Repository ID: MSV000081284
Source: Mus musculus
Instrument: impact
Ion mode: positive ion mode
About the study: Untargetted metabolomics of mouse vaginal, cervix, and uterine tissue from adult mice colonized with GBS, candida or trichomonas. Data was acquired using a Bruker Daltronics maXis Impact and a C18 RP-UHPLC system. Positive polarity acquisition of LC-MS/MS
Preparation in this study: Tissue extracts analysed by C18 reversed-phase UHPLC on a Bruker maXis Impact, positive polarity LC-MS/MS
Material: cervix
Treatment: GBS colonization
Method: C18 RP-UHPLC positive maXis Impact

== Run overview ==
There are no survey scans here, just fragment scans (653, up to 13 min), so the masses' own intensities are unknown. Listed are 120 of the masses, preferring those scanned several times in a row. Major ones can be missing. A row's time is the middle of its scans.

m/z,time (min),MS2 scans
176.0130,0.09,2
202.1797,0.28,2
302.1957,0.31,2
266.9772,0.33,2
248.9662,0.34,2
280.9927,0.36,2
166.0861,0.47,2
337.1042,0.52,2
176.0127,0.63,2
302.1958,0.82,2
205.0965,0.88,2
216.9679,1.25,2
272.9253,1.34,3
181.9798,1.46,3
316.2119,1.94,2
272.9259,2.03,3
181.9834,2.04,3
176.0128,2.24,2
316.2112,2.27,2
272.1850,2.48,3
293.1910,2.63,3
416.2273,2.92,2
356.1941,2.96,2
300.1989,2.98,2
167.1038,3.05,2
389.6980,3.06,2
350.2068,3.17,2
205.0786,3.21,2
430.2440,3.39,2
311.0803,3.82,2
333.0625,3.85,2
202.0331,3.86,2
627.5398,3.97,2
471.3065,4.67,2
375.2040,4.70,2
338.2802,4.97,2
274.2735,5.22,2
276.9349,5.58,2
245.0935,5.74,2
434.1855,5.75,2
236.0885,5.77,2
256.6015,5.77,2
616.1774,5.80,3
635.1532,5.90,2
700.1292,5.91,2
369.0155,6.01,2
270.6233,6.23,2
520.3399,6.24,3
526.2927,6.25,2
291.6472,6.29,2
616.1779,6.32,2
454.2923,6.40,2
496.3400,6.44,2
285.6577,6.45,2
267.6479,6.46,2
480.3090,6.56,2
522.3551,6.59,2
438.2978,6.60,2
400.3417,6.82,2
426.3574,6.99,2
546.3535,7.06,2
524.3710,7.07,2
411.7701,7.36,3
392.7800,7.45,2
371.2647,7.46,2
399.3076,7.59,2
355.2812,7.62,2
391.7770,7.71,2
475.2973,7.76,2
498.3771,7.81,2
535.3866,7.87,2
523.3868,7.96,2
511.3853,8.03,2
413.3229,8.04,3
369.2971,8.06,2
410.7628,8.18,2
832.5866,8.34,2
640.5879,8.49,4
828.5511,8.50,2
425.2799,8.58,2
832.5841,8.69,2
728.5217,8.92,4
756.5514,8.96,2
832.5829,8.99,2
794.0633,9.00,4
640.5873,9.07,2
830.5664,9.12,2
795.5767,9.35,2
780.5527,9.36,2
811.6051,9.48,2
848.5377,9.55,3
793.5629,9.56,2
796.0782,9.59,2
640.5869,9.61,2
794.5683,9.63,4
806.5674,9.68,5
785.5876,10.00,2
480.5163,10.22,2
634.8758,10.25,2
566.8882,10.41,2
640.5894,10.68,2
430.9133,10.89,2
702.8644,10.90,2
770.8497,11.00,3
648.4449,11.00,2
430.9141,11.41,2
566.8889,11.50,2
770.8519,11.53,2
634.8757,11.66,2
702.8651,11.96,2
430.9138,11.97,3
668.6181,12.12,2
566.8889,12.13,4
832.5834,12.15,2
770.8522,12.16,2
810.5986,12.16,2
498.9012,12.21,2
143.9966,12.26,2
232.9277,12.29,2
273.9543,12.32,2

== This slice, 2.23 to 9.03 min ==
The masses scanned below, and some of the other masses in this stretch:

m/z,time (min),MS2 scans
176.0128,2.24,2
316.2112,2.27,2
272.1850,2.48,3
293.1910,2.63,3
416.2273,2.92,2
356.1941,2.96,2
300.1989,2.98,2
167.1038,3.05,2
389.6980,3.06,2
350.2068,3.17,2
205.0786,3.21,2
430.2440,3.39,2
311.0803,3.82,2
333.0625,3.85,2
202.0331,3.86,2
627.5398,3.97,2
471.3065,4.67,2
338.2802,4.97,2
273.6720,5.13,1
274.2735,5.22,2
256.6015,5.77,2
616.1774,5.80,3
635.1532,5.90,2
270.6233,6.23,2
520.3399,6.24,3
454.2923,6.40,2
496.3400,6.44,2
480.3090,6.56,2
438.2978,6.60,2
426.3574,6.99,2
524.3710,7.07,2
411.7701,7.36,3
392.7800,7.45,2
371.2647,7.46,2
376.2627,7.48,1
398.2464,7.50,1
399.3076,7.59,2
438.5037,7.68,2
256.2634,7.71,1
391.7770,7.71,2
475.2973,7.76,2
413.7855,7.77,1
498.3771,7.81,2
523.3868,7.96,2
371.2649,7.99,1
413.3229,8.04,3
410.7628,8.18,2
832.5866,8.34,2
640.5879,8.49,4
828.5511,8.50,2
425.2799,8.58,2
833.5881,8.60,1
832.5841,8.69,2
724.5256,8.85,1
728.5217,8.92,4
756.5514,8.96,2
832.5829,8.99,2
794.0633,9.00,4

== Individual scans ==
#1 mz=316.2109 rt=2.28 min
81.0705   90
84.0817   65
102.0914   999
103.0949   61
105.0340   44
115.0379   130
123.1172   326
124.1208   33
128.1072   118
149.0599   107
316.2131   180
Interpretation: Ion C16H30NO5+, likely [M+H]+ of C16H29NO5; structure open. Class: Fatty Acyls.
Possible structures for C16H29NO5 [M+H]+ (probability):
  COC(=O)CCC(=O)OCCN1C(C)(C)CC(O)CC1(C)C (0.11)
  CC1(C)CC(OC(=O)CCCC(=O)O)CC(C)(C)N1CCO (in silico) (0.03)
  COC(=O)CCC(=O)OC1CC(C)(C)N(CCO)C(C)(C)C1 (in silico) (0.03)
  something else (0.83)
Peak formulas, by exact mass:
  81.0705 C6H9+
  84.0817 C5H10N+
  102.0914 C5H12NO+
  105.0340 C7H5O+
  115.0379 C5H7O3+
  123.1172 C9H15+
  128.1072 C7H14NO+
  149.0599 C9H9O2+
  316.2131 precursor

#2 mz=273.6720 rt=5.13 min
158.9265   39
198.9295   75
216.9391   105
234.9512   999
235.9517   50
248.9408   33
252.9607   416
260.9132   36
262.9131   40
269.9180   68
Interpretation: Likely inorganic or metal-containing ion.

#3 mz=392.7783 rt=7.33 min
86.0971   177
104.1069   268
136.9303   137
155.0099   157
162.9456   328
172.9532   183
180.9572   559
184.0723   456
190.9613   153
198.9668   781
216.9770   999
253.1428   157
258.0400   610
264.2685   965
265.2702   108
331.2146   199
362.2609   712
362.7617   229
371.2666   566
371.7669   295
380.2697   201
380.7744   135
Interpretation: No confident match or formula.

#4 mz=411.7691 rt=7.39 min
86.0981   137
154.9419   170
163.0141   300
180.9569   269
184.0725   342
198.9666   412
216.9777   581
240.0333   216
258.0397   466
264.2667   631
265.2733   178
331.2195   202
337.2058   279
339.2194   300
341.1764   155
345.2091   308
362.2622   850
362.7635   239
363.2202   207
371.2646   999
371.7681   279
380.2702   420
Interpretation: Unknown.

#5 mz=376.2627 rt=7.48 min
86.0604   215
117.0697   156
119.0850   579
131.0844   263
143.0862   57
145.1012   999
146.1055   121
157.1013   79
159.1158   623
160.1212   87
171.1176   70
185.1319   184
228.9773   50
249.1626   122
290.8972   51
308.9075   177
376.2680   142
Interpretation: Ion C26H34NO+, likely [M+H]+ of C26H33NO; structure open.
Peak formulas, by exact mass:
  86.0604 C4H8NO+
  117.0697 C9H9+
  119.0850 C9H11+
  131.0844 C10H11+
  143.0862 C11H11+
  145.1012 C11H13+
  157.1013 C12H13+
  159.1158 C12H15+
  171.1176 C13H15+
  185.1319 C14H17+
  249.1626 C19H21+

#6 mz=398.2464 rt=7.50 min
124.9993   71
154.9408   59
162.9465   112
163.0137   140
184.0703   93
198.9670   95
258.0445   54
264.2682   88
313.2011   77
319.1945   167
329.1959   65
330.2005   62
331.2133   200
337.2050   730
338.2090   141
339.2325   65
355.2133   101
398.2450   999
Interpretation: Appears at about the same time as scan 5, and the two masses fit one molecule, C26H33NO, as [M+H]+ there and [M+Na]+ here. That would make the ion C26H33NNaO+.

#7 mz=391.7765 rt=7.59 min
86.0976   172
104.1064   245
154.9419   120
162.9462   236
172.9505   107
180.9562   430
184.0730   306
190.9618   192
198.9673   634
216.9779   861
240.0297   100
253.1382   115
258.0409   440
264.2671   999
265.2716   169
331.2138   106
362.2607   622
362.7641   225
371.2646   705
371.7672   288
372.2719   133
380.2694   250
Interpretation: Unknown.

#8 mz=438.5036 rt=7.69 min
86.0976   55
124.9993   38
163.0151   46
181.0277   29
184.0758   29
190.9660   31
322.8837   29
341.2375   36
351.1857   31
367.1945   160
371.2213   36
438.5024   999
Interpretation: The ion is C30H64N+. A better scan would help confirm this.

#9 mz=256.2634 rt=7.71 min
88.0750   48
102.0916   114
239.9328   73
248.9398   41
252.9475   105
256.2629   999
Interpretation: Ion C16H34NO+, likely [M+H]+ of C16H33NO; structure open.

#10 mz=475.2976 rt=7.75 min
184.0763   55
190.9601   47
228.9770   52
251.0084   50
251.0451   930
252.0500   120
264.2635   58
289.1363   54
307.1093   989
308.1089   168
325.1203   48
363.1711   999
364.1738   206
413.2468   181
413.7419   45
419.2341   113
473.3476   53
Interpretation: Ion C28H44O4P+, likely [M+H]+ of C28H43O4P; structure open. Class: Organic phosphoric acids and derivatives.
Peak formulas, by exact mass:
  251.0451 C12H12O4P+
  307.1093 C16H20O4P+
  363.1711 C20H28O4P+
  419.2341 C24H36O4P+

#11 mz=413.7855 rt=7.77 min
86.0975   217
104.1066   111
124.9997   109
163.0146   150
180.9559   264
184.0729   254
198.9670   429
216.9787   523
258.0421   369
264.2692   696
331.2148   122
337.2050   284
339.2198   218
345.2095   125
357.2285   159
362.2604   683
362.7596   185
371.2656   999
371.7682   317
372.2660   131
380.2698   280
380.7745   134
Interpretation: No annotation.

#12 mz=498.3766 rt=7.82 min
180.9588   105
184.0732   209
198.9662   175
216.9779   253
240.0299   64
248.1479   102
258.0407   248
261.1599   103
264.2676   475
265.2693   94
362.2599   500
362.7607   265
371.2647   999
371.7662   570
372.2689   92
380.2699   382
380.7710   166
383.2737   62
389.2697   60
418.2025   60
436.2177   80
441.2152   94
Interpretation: No annotation.

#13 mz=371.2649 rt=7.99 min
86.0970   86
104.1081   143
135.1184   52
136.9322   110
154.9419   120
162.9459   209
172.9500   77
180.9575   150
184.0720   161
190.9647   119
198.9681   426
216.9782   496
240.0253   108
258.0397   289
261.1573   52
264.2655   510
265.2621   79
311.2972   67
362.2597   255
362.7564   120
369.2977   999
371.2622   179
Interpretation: No confident match or formula.

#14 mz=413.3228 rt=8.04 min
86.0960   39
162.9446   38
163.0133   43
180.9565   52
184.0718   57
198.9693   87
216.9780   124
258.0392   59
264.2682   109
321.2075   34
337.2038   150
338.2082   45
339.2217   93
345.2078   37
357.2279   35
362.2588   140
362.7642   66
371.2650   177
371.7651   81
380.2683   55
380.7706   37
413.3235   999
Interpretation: Unknown.

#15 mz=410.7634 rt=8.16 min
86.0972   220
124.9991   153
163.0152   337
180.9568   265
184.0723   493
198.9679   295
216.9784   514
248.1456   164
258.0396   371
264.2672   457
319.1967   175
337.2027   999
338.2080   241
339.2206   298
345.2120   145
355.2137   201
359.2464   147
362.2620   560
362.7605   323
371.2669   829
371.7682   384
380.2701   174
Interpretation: Neutral losses: CH4S to 362.7605.

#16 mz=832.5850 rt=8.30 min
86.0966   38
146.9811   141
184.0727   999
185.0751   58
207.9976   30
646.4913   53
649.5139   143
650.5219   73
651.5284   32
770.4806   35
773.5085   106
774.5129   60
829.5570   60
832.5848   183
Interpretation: Ion formula probably C46H84NNaO8P+. Class: Glycerophospholipids.
Peak formulas, by exact mass:
  146.9811 C2H5NaO4P+
  650.5219 C37H74NNaO4P+
  773.5085 C43H75NaO8P+
  832.5848 precursor

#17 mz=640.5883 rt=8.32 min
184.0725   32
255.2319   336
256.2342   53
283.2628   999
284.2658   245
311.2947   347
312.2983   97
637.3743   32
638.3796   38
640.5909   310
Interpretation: Ion formula probably C39H78NO5+.
Peak formulas, by exact mass:
  255.2319 C16H31O2+
  283.2628 C18H35O2+
  311.2947 C20H39O2+
  640.5909 precursor

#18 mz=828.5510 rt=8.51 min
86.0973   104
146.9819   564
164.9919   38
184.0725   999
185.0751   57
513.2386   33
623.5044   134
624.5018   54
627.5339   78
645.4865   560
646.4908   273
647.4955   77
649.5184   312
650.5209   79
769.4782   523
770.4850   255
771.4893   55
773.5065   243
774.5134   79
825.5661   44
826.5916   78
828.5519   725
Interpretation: Ion formula probably C46H80NNaO8P+.
Peak formulas, by exact mass:
  86.0973 C5H12N+
  146.9819 C2H5NaO4P+
  769.4782 C43H71NaO8P+
  770.4850 C43H72NaO8P+•
  828.5519 precursor

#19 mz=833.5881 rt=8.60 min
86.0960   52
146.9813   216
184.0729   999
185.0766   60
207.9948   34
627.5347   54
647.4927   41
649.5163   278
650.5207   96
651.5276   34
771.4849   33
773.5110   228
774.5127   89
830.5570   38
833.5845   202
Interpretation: Likely the lipid PC 40:7 (C48H82NO8P, [M+H]+). The selected precursor is its M+1 isotope peak.

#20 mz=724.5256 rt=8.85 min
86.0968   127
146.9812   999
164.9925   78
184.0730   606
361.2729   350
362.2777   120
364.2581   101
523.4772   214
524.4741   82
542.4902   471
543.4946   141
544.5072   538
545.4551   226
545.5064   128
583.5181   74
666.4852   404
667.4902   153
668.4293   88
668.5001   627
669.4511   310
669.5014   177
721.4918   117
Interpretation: Ion formula probably C41H75NO7P+.
Peak formulas, by exact mass:
  86.0968 C5H12N+
  184.0730 C5H15NO4P+
  361.2729 C23H37O3+
  364.2581 C22H36O4+•
  523.4772 C36H61NO+•
  544.5072 C36H66NO2+
  545.4551 C35H61O4+
  583.5181 C36H72O3P+
  666.4852 C38H69NO6P+
  668.5001 C38H71NO6P+

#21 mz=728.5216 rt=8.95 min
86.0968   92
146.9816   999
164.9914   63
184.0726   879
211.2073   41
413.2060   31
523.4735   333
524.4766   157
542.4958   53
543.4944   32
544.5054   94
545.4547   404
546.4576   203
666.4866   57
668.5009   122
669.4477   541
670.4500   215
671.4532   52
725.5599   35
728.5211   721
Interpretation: Ion C38H76NNaO8P+, likely [M+Na]+ of C38H76NO8P; structure open.
Peak formulas, by exact mass:
  86.0968 C5H12N+
  146.9816 C2H5NaO4P+
  164.9914 C2H7NaO5P+
  523.4735 C33H63O4+
  542.4958 C36H64NO2+
  669.4477 C35H67NaO8P+
  728.5211 precursor

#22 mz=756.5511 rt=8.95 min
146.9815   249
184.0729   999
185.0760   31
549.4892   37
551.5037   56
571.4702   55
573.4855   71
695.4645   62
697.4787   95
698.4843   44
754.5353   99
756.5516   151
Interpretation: Ion C42H79NO8P+, likely [M+H]+ of C42H78NO8P; structure open. Class: Glycerophospholipids.
Peak formulas, by exact mass:
  184.0729 C5H15NO4P+
  551.5037 C35H67O4+
  571.4702 C37H63O4+
  573.4855 C37H65O4+
  697.4787 C39H70O8P+
  756.5516 precursor

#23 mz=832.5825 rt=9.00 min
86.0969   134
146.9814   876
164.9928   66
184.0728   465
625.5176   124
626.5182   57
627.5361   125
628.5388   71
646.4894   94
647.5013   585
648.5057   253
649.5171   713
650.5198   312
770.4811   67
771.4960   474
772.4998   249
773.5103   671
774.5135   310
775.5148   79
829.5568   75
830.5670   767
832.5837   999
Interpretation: Ion formula probably C48H83NO8P+. A better scan would help confirm this.
Peak formulas, by exact mass:
  86.0969 C5H12N+
  184.0728 C5H15NO4P+
  627.5361 C41H71O4+
  628.5388 C37H75NO4P+
  772.4998 C45H73O8P+•
  773.5103 C45H74O8P+
  832.5837 precursor

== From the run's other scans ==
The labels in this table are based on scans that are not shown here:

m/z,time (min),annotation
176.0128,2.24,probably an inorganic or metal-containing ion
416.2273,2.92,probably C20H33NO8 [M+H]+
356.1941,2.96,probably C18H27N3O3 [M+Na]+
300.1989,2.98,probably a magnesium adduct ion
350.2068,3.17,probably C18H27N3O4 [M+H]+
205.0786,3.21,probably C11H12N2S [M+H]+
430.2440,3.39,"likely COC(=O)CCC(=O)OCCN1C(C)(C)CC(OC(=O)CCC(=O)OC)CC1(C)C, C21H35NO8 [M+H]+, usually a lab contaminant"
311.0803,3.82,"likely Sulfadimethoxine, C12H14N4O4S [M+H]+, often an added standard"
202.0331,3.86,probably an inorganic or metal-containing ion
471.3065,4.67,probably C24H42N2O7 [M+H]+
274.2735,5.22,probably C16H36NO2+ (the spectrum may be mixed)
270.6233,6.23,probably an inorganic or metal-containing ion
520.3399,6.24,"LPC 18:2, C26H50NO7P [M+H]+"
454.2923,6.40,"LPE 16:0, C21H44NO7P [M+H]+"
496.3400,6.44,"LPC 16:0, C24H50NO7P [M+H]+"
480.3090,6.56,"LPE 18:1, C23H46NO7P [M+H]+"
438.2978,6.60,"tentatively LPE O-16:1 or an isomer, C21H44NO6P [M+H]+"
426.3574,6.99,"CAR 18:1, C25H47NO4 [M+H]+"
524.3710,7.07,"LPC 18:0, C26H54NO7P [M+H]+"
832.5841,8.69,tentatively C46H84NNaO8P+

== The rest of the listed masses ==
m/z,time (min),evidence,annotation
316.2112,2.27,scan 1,probably C16H29NO5 [M+H]+
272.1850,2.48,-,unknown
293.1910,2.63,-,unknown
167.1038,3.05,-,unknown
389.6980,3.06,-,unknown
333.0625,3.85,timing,"probably [M+Na]+ of the molecule that gives 311.0803 (likely Sulfadimethoxine), often an added standard"
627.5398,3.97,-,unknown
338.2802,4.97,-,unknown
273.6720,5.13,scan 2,probably an inorganic or metal-containing ion
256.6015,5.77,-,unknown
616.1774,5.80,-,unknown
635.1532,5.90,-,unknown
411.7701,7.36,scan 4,unknown
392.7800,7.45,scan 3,unknown
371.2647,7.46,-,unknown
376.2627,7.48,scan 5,probably C26H33NO [M+H]+
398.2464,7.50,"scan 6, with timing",probably [M+Na]+ of the molecule that gives 376.2627 (C26H33NO)
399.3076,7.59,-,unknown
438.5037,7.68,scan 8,probably C30H64N+
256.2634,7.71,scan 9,probably C16H33NO [M+H]+
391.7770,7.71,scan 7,unknown
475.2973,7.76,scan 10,probably C28H43O4P [M+H]+
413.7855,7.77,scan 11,unknown
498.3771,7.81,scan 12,unknown
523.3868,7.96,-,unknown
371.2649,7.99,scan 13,unknown
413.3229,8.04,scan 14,unknown
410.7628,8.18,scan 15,unknown
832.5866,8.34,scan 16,tentatively C46H84NNaO8P+
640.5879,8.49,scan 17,tentatively C39H78NO5+
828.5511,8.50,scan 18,tentatively C46H80NNaO8P+
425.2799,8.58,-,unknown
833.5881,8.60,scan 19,perhaps an isotope peak of C48H83NO8P+
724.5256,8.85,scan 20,tentatively C41H75NO7P+
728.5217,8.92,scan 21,probably C38H76NO8P [M+Na]+
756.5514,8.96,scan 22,probably C42H78NO8P [M+H]+
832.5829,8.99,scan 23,tentatively C48H83NO8P+
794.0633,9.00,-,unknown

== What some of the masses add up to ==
- At 3.82 min, 2 masses probably come from one molecule, likely Sulfadimethoxine (C12H14N4O4S), often an added standard: 311.0803 [M+H]+ and 333.0625 [M+Na]+.
- At 7.48 min, 2 masses probably come from one molecule, C26H33NO: 376.2627 [M+H]+ and 398.2464 [M+Na]+.